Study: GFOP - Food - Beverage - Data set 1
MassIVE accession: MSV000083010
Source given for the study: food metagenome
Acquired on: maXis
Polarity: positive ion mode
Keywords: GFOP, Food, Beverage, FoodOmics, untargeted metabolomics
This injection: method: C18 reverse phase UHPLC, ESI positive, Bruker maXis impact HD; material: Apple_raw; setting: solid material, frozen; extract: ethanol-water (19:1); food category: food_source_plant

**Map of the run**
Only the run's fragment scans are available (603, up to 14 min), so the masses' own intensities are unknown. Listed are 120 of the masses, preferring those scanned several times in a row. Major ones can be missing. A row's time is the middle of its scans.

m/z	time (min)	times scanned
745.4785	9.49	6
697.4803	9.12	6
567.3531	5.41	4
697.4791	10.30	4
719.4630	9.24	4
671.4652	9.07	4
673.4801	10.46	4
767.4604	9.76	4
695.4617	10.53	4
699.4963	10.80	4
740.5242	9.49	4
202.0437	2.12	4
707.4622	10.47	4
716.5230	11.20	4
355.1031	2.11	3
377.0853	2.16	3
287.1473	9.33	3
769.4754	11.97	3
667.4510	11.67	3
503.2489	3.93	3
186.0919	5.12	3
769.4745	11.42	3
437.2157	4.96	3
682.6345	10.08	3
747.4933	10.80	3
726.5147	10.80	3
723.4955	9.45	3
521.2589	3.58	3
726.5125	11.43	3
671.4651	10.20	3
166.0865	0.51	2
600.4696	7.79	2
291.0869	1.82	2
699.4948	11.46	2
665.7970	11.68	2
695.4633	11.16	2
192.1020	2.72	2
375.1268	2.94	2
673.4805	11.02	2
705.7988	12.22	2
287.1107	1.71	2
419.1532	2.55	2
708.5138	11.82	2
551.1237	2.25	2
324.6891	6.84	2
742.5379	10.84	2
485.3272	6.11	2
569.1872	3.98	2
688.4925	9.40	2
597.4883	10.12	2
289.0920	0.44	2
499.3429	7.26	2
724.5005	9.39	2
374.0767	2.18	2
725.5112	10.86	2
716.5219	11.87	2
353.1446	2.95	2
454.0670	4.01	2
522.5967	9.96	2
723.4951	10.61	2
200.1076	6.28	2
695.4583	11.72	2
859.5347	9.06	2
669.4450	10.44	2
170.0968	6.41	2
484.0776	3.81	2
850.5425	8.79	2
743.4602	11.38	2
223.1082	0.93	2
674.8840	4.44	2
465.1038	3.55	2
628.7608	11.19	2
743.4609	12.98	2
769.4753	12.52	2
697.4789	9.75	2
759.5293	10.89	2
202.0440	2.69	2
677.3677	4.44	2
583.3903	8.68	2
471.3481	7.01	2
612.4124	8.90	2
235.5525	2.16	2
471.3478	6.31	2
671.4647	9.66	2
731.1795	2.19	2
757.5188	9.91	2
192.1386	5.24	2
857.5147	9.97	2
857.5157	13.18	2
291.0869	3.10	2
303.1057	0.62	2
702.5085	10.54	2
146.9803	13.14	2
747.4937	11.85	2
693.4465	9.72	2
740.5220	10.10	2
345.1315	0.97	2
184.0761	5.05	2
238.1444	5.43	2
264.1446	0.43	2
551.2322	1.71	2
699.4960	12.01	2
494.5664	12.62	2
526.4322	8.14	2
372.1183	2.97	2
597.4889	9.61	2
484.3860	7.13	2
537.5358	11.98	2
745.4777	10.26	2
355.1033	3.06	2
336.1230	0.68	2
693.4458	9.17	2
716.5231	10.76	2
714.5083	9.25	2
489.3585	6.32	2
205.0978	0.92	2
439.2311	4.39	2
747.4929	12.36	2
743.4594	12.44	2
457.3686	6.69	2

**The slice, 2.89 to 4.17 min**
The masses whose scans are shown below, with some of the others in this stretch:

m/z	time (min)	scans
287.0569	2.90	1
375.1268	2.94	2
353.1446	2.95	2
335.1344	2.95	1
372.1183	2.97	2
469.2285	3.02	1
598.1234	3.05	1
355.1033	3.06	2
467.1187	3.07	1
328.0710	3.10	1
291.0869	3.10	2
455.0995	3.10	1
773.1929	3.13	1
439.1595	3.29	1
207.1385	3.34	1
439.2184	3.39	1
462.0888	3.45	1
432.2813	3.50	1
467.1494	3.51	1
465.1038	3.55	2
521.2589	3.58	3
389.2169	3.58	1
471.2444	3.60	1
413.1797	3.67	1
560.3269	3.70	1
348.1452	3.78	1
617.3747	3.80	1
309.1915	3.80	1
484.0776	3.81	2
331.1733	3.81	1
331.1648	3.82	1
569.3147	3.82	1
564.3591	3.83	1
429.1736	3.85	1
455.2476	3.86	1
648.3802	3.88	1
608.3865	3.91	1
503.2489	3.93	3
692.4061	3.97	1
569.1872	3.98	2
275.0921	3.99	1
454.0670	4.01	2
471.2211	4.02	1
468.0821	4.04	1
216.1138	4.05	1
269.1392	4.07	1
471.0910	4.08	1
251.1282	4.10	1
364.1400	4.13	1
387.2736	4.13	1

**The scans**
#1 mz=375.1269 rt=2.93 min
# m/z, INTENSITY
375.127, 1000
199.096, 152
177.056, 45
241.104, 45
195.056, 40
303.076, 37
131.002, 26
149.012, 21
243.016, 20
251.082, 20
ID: Best ion formula, uncertain: C14H24NaO10+. This scan alone may not settle the call.

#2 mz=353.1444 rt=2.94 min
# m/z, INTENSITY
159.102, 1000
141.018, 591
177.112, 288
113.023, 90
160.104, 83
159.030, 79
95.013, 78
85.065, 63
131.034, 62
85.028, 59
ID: Likely formula C14H24O10 ([M+H]+, ion C14H25O10+).
Peaks: 177.112 C8H17O4+ (C6H8O6 lost); 159.102 C8H15O3+ (C6H10O7 lost); 159.030 C6H7O5+ (C8H18O5 lost); 141.018 C6H5O4+; 131.034 C5H7O4+; 113.023 C5H5O3+; 95.013 C5H3O2+; 85.065 C5H9O+; 85.028 C4H5O2+

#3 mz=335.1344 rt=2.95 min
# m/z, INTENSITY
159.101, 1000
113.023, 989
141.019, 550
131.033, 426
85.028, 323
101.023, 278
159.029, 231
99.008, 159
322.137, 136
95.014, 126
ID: The ion is C14H23O9+.
Peaks: 159.101 C8H15O3+ (C6H8O6 lost); 159.029 C6H7O5+ (C8H16O4 lost); 141.019 C6H5O4+ (C8H18O5 lost); 131.033 C5H7O4+; 113.023 C5H5O3+; 101.023 C4H5O3+; 99.008 C4H3O3+; 85.028 C4H5O2+

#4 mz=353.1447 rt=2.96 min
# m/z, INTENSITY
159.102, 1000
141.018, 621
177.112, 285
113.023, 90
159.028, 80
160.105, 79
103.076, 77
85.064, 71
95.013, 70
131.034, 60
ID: Likely formula C14H24O10 ([M+H]+, ion C14H25O10+).
Peaks: 177.112 C8H17O4+ (C6H8O6 lost); 159.102 C8H15O3+ (C6H10O7 lost); 159.028 C6H7O5+ (C8H18O5 lost); 141.018 C6H5O4+; 131.034 C5H7O4+; 113.023 C5H5O3+; 103.076 C5H11O2+; 95.013 C5H3O2+; 85.064 C5H9O+

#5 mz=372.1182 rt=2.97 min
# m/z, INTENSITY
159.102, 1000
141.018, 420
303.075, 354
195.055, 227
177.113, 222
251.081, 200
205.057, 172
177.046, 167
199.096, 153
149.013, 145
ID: Low-mass fragments fit 159.102 C8H15O3+.

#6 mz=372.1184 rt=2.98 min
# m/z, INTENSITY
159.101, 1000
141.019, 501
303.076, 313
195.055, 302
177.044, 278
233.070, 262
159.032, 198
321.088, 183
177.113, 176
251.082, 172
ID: Low-mass fragments fit 159.101 C8H15O3+, 141.019 C6H5O4+.

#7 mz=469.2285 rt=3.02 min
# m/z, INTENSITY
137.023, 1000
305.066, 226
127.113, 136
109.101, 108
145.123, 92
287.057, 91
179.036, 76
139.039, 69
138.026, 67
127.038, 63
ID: Best ion formula, uncertain: C20H37O12+.
Peaks: 145.123 C8H17O2+; 139.039 C7H7O3+; 137.023 C7H5O3+; 127.113 C8H15O+; 109.101 C8H13+
Structure candidates for C20H36O12 [M+H]+, most likely first: 0.10 beta-fructofuranosyl 6-O-octanoyl-glucopyranoside, CCCCCCCC(=O)OCC1OC(OC2(CO)OC(CO)C(O)C2O)C(O)C(O)C1O; 0.08 CCCCCCCC(=O)OCC1(OC2OC(CO)C(O)C(O)C2O)OC(CO)C(O)C1O; 0.07 CCCCCCCC(=O)OCC1OC(OC2OC(CO)C(O)C(O)C2O)C(O)C(O)C1O; 0.04 CCCCCCCC(=O)OC1C(O)C(CO)OC1(CO)OC1OC(CO)C(O)C(O)C1O; 0.71 something else

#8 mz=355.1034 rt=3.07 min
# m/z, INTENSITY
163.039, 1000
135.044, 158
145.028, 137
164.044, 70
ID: C16H18O9, seen as [M+H]+. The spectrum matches Chlorogenic Acid, O=C(C=Cc1ccc(O)c(O)c1)OC1CC(O)(C(=O)O)CC(O)C1O (MSI level 2). Ambiguous: Cryptochlorogenic acid (O=C(C=Cc1ccc(O)c(O)c1)OC1C(O)CC(O)(C(=O)O)CC1O) fits too. Belongs to Organooxygen compounds.
Peaks: 163.039 C9H7O3+ (C7H12O6 lost); 145.028 C9H5O2+; 135.044 C8H7O2+

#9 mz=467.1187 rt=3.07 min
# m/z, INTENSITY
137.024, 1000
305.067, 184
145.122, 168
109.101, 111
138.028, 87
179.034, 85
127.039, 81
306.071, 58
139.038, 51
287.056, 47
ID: Likely formula C21H22O12 ([M+H]+, ion C21H23O12+).
Peaks: 287.056 C15H11O6+ (C6H12O6 lost); 179.034 C9H7O4+; 139.038 C7H7O3+; 137.024 C7H5O3+; 127.039 C6H7O3+; 109.101 C8H13+

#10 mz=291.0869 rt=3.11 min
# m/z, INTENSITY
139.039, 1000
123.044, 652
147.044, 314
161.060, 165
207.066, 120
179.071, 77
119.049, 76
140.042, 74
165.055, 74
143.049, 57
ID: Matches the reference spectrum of epicatechin. Formula C15H14O6, ion [M+H]+, structure Oc1cc(O)c2c(c1)OC(c1ccc(O)c(O)c1)C(O)C2. The isomer 3`,4,4`,5,7-Pentahydroxyflavan (Oc1cc(O)c2c(c1)OC(c1ccc(O)c(O)c1)CC2O) fits about as well. Class: Flavonoids.
Peaks: 207.066 C11H11O4+ (C4H4O2 lost); 179.071 C10H11O3+ (C5H4O3 lost); 165.055 C9H9O3+ (C6H6O3 lost); 161.060 C10H9O2+ (C5H6O4 lost); 147.044 C9H7O2+ (C6H8O4 lost); 143.049 C10H7O+ (C5H8O5 lost); 139.039 C7H7O3+ (C8H8O3 lost); 123.044 C7H7O2+ (C8H8O4 lost); 119.049 C8H7O+ (C7H8O5 lost)

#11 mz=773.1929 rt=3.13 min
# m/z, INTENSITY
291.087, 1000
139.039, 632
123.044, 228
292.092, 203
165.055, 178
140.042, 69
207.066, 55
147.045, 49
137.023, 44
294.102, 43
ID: Low-mass fragments fit 139.039 C7H7O3+, 123.044 C7H7O2+.

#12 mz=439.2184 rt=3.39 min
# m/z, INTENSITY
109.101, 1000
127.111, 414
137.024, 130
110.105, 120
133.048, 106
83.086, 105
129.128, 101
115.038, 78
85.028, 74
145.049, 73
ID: Likely formula C19H34O11 ([M+H]+, ion C19H35O11+). Class: Fatty Acyls.
Peaks: 145.049 C6H9O4+; 137.024 C7H5O3+; 129.128 C8H17O+; 109.101 C8H13+; 85.028 C4H5O2+; 83.086 C6H11+

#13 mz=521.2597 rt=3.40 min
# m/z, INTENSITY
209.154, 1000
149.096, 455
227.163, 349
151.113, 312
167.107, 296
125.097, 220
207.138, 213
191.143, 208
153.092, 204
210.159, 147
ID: Likely formula C24H40O12 ([M+H]+, ion C24H41O12+). Class: Fatty Acyls.
Peaks: 209.154 C13H21O2+; 207.138 C13H19O2+; 191.143 C13H19O+; 167.107 C10H15O2+; 153.092 C9H13O2+; 149.096 C10H13O+
Structure candidates for C24H40O12 [M+H]+, most likely first: 0.20 CC1=CC(=O)CC(C)(C)C1(O)CCC(C)OC1OC(COC2OC(CO)C(O)C2O)C(O)C(O)C1O; 0.05 CC(C=CC1(O)C(C)CC(=O)CC1(C)C)OC1OC(COC2OCC(O)C(O)C2O)C(O)C(O)C1O; 0.03 7,8-Dihydrovomifoliol 9-[apiosyl-(1->6)-glucoside], CC1=CC(=O)CC(C)(C)C1(O)CCC(C)OC1OC(COC2OCC(O)(CO)C2O)C(O)C(O)C1O; 0.72 something else

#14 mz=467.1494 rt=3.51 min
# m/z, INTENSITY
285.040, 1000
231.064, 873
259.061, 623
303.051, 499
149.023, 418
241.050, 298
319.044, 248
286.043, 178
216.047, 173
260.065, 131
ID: Not annotated.

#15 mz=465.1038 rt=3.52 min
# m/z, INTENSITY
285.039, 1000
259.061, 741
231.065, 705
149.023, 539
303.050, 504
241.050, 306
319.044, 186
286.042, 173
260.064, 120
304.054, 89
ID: Best ion formula, uncertain: C21H21O12+.
Peaks: 303.050 C15H11O7+ (C6H10O5 lost); 285.039 C15H9O6+ (C6H12O6 lost); 259.061 C14H11O5+; 241.050 C14H9O4+; 231.065 C13H11O4+; 149.023 C8H5O3+

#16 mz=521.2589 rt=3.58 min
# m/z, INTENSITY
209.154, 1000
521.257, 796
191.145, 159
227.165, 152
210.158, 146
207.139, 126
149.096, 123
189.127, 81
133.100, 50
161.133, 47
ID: The ion is C24H41O12+.
Peaks: 521.257 C24H41O12+ precursor; 227.165 C13H23O3+; 209.154 C13H21O2+; 207.139 C13H19O2+; 189.127 C13H17O+; 161.133 C12H17+; 149.096 C10H13O+

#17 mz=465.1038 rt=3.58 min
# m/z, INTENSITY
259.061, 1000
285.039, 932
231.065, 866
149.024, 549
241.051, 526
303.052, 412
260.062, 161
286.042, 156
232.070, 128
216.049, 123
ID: Best ion formula, uncertain: C21H21O12+.
Peaks: 285.039 C15H9O6+ (C6H12O6 lost); 259.061 C14H11O5+; 241.051 C14H9O4+; 231.065 C13H11O4+; 149.024 C8H5O3+

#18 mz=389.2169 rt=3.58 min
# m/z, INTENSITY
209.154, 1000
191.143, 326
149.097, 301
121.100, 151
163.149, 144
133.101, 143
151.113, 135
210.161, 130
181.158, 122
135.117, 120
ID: Likely formula C19H32O8 ([M+H]+, ion C19H33O8+).
Peaks: 209.154 C13H21O2+ (C6H12O6 lost); 191.143 C13H19O+ (C6H14O7 lost); 181.158 C12H21O+; 163.149 C12H19+; 151.113 C10H15O+; 149.097 C10H13O+; 135.117 C10H15+; 133.101 C10H13+; 121.100 C9H13+

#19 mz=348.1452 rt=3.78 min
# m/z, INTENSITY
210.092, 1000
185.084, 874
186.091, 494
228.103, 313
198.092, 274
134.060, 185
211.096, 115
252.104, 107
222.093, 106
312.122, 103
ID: Likely formula C18H21NO6 ([M+H]+, ion C18H22NO6+).
Peaks: 312.122 C18H18NO4+ (2 H2O lost); 228.103 C14H14NO2+ (C4H8O4 lost); 210.092 C14H12NO+ (C4H10O5 lost); 198.092 C13H12NO+ (C5H10O5 lost); 186.091 C12H12NO+ (C6H10O5 lost); 185.084 C12H11NO+•; 134.060 C8H8NO+
Structure candidates for C18H21NO6 [M+H]+, most likely first: 0.14 OCC1OC(Nc2ccc(Oc3ccccc3)cc2)C(O)C(O)C1O (in silico); 0.03 2-(2-anilinophenoxy)-6-(hydroxymethyl)oxane-3,4,5-triol, OCC1OC(Oc2ccccc2Nc2ccccc2)C(O)C(O)C1O; 0.83 something else

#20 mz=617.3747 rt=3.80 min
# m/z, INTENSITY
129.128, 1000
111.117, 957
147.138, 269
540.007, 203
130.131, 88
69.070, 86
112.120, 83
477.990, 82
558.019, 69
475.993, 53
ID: The ion is C28H57O14+. Class: Fatty Acyls.
Peaks: 147.138 C8H19O2+; 129.128 C8H17O+; 111.117 C8H15+; 69.070 C5H9+
Structure candidates for C14H28O7 [2M+H]+, most likely first: 0.12 CC(O)CCCC(C)(C)OC1OC(CO)C(O)C(O)C1O (in silico); 0.03 CC(O)CCCCC(C)OC1OC(CO)C(O)C(O)C1O (in silico); 0.03 CC(CCCC(C)(C)O)OC1OC(CO)C(O)C(O)C1O (in silico); 0.82 something else

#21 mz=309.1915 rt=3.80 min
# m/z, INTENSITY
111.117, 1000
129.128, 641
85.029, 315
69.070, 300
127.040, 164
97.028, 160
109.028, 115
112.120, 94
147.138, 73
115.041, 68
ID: Likely formula C14H28O7 ([M+H]+, ion C14H29O7+). Class: Fatty Acyls.
Peaks: 147.138 C8H19O2+ (C6H10O5 lost); 129.128 C8H17O+ (C6H12O6 lost); 127.040 C6H7O3+; 111.117 C8H15+ (C6H14O7 lost); 109.028 C6H5O2+; 97.028 C5H5O2+; 85.029 C4H5O2+; 69.070 C5H9+

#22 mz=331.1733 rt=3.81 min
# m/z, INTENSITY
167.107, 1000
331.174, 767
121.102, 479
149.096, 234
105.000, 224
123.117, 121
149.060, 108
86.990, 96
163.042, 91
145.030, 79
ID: Elutes with scan 21, and together they fit one molecule, C14H28O7, as [M+H]+ there and [M+Na]+ here. The ion is then C14H28NaO7+.
Peaks: 331.174 C14H28NaO7+ precursor; 167.107 C10H15O2+; 149.096 C10H13O+; 149.060 C9H9O2+; 123.117 C9H15+; 121.102 C9H13+

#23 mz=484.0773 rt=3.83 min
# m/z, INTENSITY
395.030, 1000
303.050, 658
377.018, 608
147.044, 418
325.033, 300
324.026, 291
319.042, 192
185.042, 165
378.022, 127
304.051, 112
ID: Ranked ion formulas (unconfirmed): C13H24N3NaO11PS+ 0.10.

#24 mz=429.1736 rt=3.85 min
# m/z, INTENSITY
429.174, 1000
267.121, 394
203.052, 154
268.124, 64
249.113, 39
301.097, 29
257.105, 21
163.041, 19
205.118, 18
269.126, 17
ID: Likely formula C18H30O10 ([M+Na]+, ion C18H30NaO10+).
Peaks: 429.174 C18H30NaO10+ precursor; 267.121 C12H20NaO5+ (C6H10O5 lost); 203.052 C6H12NaO6+
Structure candidates for C18H30O10 [M+Na]+, most likely first: 0.10 CC(CC=CCC(C)C(CC(=O)O)OC1OC(CO)C(O)C(O)C1O)C(=O)O; 0.90 something else

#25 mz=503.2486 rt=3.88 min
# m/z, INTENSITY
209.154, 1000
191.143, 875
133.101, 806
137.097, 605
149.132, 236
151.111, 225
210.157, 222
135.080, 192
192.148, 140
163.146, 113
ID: Tentatively CC1=C(C=CC(C)OC2OC(COC3OCC(O)C(O)C3O)C(O)C(O)C2O)C(C)(C)CC(=O)C1 or a related isomer (C24H38O11, [M+H]+). Class: Fatty Acyls.
Peaks: 209.154 C13H21O2+; 191.143 C13H19O+; 149.132 C11H17+; 137.097 C9H13O+; 135.080 C9H11O+; 133.101 C10H13+
Structure candidates for C24H38O11 [M+H]+, most likely first: 0.25 CC1=C(C=CC(C)OC2OC(COC3OCC(O)C(O)C3O)C(O)C(O)C2O)C(C)(C)CC(=O)C1; 0.07 CC1=CC(=O)CC(C)(C)C1C=CC(C)OC1OC(COC2OC(CO)C(O)C2O)C(O)C(O)C1O; 0.05 CC1=C(C=CC(C)OC2OC(CO)C(O)C(O)C2OC2OCC(O)(CO)C2O)C(C)(C)CC(=O)C1; 0.03 3-Oxo-alpha-ionol 9-[apiosyl-(1->6)-glucoside], CC1=CC(=O)CC(C)(C)C1C=CC(C)OC1OC(COC2OCC(O)(CO)C2O)C(O)C(O)C1O; 0.60 something else

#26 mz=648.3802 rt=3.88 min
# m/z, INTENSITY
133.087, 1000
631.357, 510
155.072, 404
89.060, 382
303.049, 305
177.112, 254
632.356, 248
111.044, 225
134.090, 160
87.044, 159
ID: Likely formula C28H54O15 ([M+NH4]+, ion C28H58NO15+).
Peaks: 177.112 C8H17O4+; 133.087 C6H13O3+; 111.044 C6H7O2+; 89.060 C4H9O2+; 87.044 C4H7O2+
Structure candidates for C28H54O15 [M+NH4]+, most likely first: 0.08 OCCOCCOCCOCCOCCOCCOC1COC2C(OCCOCCOCCOCCOCCO)COC12 (in silico); 0.05 O=C(O)CCCCC(=O)OCCOCCOCCOCCOCCOCCOCCOCCOCCOCCOCCO; 0.87 something else

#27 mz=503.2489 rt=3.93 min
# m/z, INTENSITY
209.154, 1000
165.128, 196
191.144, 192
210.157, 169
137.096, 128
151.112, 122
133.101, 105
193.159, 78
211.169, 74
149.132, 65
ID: Tentatively CC1=C(C=CC(C)OC2OC(COC3OCC(O)C(O)C3O)C(O)C(O)C2O)C(C)(C)CC(=O)C1 or a related isomer (C24H38O11, [M+H]+). Class: Fatty Acyls.
Peaks: 211.169 C13H23O2+; 209.154 C13H21O2+; 193.159 C13H21O+; 191.144 C13H19O+; 165.128 C11H17O+; 151.112 C10H15O+; 149.132 C11H17+; 137.096 C9H13O+; 133.101 C10H13+
Structure candidates for C24H38O11 [M+H]+, most likely first: 0.25 CC1=C(C=CC(C)OC2OC(COC3OCC(O)C(O)C3O)C(O)C(O)C2O)C(C)(C)CC(=O)C1; 0.07 CC1=CC(=O)CC(C)(C)C1C=CC(C)OC1OC(COC2OC(CO)C(O)C2O)C(O)C(O)C1O; 0.05 CC1=C(C=CC(C)OC2OC(CO)C(O)C(O)C2OC2OCC(O)(CO)C2O)C(C)(C)CC(=O)C1; 0.03 3-Oxo-alpha-ionol 9-[apiosyl-(1->6)-glucoside], CC1=CC(=O)CC(C)(C)C1C=CC(C)OC1OC(COC2OCC(O)(CO)C2O)C(O)C(O)C1O; 0.60 something else

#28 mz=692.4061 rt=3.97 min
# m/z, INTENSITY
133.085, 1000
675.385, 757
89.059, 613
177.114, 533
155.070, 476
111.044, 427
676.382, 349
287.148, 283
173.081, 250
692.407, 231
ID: The ion is C30H62NO16+.

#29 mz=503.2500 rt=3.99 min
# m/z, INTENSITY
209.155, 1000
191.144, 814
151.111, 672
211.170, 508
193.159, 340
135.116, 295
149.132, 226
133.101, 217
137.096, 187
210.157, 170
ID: The ion is C24H39O11+. Class: Fatty Acyls. This scan alone may not settle the call.
Peaks: 211.170 C13H23O2+; 209.155 C13H21O2+; 193.159 C13H21O+; 191.144 C13H19O+; 151.111 C10H15O+; 149.132 C11H17+; 137.096 C9H13O+; 135.116 C10H15+; 133.101 C10H13+

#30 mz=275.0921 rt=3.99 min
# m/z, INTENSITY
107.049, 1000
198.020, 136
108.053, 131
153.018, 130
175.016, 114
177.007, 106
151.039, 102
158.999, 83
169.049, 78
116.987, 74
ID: Likely phloretin, O=C(CCc1ccc(O)cc1)c1c(O)cc(O)cc1O (C15H14O5, [M+H]+). Class: Linear 1,3-diarylpropanoids. This scan alone may not settle the call.
Peaks: 153.018 C7H5O4+ (*C(=O)c1c(O)cc(O)cc1O); 151.039 C8H7O3+ (C7H8O2 lost); 107.049 C7H7O+ hydroxybenzyl
Structure candidates for C15H14O5 [M+H]+, most likely first: 0.87 phloretin, O=C(CCc1ccc(O)cc1)c1c(O)cc(O)cc1O; 0.13 something else

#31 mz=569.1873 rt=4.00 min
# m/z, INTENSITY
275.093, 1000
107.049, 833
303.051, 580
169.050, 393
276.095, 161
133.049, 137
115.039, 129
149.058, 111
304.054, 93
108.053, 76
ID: The ion is C26H33O14+. Class: Flavonoids.
Peaks: 303.051 C15H11O7+; 169.050 C8H9O4+; 133.049 C5H9O4+; 115.039 C5H7O3+; 107.049 C7H7O+

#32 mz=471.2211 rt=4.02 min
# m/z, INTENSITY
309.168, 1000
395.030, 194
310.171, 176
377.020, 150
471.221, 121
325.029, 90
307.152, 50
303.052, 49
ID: Best ion formula, uncertain: C21H36NaO10+.
Peaks: 471.221 C21H36NaO10+ precursor; 309.168 C15H26NaO5+ (C6H10O5 lost); 307.152 C15H24NaO5+ (C6H12O5 lost)

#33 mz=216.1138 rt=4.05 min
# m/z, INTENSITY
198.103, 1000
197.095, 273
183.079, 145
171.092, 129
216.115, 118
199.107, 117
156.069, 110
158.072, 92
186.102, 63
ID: Likely formula C12H13N3O ([M+H]+, ion C12H14N3O+).
Peaks: 216.115 C12H14N3O+ precursor; 198.103 C12H12N3+ (H2O lost); 197.095 C12H11N3+•; 186.102 C11H12N3+ (CH2O lost); 183.079 C11H9N3+•; 171.092 C11H11N2+ (CH3NO lost); 158.072 C9H8N3+ (C3H6O lost); 156.069 C10H8N2+•

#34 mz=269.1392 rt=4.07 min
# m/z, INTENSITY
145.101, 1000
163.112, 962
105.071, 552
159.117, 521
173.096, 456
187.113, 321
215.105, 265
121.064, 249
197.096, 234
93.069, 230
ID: Likely formula C14H20O5 ([M+H]+, ion C14H21O5+).
Peaks: 197.096 C14H13O+; 187.113 C13H15O+; 173.096 C12H13O+; 163.112 C11H15O+ (C3H6O4 lost); 159.117 C12H15+ (C2H6O5 lost); 145.101 C11H13+ (C3H8O5 lost); 105.071 C8H9+ (C6H12O5 lost)

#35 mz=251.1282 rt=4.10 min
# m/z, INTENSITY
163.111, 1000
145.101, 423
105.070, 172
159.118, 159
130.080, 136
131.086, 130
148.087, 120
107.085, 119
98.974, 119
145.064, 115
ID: Elutes with scan 34, and together they fit one molecule, C14H20O5, as [M+H]+ there and [M+H-H2O]+ here. The ion is then C14H19O4+.
Peaks: 163.111 C11H15O+ (C3H4O3 lost); 159.118 C12H15+ (C2H4O4 lost); 145.101 C11H13+ (C3H6O4 lost); 145.064 C10H9O+ (C4H10O3 lost); 131.086 C10H11+ (C4H8O4 lost); 107.085 C8H11+ (C6H8O4 lost); 105.070 C8H9+ (C6H10O4 lost)

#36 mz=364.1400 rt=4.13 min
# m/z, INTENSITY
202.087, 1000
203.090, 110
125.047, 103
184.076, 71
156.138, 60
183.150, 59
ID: Likely formula C18H21NO7 ([M+H]+, ion C18H22NO7+).
Peaks: 202.087 C12H12NO2+ (C6H10O5 lost); 184.076 C12H10NO+ (C6H12O6 lost); 125.047 C6H7NO2+•

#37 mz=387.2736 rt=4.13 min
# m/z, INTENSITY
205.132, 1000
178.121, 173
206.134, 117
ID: The ion is C20H36N4NaO2+.
Peaks: 205.132 C10H18N2NaO+ (C10H18N2O lost); 178.121 C9H17NNaO+

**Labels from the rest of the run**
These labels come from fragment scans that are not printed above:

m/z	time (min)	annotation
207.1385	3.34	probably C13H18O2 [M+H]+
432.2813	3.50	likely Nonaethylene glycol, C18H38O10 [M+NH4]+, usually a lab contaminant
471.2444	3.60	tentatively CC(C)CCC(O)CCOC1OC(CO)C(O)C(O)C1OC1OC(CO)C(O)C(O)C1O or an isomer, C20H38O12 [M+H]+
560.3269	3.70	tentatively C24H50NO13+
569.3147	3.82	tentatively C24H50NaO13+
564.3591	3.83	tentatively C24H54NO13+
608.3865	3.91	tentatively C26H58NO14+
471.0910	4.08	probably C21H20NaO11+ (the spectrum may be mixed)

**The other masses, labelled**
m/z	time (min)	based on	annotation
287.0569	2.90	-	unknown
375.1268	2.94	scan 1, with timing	probably [M+Na]+ of the molecule that gives 353.1446 (C14H24O10)
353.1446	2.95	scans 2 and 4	probably C14H24O10 [M+H]+
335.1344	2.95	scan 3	C14H23O9+
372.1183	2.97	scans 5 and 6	unknown
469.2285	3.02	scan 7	tentatively C20H37O12+
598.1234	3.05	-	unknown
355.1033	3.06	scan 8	putatively Chlorogenic Acid or an isomer, C16H18O9 [M+H]+
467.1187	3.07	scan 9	probably C21H22O12 [M+H]+
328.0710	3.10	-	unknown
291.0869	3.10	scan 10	putatively epicatechin or an isomer, C15H14O6 [M+H]+
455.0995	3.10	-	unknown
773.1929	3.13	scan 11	unknown
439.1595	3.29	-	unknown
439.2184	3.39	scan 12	probably C19H34O11 [M+H]+
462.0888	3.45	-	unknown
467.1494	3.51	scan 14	unknown
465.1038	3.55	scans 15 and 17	tentatively C21H21O12+
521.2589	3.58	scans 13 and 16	probably C24H40O12 [M+H]+
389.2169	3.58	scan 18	probably C19H32O8 [M+H]+
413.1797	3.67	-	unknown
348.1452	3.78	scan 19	probably C18H21NO6 [M+H]+
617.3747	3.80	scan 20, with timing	probably [2M+H]+ of the molecule that gives 309.1915 (C14H28O7)
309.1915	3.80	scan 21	probably C14H28O7 [M+H]+
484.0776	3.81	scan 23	unknown
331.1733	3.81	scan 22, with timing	probably [M+Na]+ of the molecule that gives 309.1915 (C14H28O7)
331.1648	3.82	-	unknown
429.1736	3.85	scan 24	probably C18H30O10 [M+Na]+
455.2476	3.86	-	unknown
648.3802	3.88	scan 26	probably C28H54O15 [M+NH4]+
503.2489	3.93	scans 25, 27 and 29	tentatively CC1=C(C=CC(C)OC2OC(COC3OCC(O)C(O)C3O)C(O)C(O)C2O)C(C)(C)CC(=O)C1 or an isomer, C24H38O11 [M+H]+
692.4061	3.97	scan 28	probably C30H62NO16+
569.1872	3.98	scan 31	C26H33O14+
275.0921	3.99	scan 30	likely phloretin, C15H14O5 [M+H]+
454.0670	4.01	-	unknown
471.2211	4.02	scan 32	tentatively C21H36NaO10+
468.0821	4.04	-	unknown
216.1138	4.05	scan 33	probably C12H13N3O [M+H]+
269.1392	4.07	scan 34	probably C14H20O5 [M+H]+
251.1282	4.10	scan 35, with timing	probably [M+H-H2O]+ of the molecule that gives 269.1392 (C14H20O5)
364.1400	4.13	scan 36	probably C18H21NO7 [M+H]+
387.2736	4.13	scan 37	C20H36N4NaO2+

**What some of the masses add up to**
- At 2.95 min, 2 masses probably come from one molecule, C14H24O10: 353.1446 [M+H]+ and 375.1268 [M+Na]+.
- At 3.80 min, 3 masses probably come from one molecule, C14H28O7: 309.1915 [M+H]+, 331.1733 [M+Na]+ and 617.3747 [2M+H]+.
- At 4.07 min, 2 masses probably come from one molecule, C14H20O5: 269.1392 [M+H]+ and 251.1282 [M+H-H2O]+.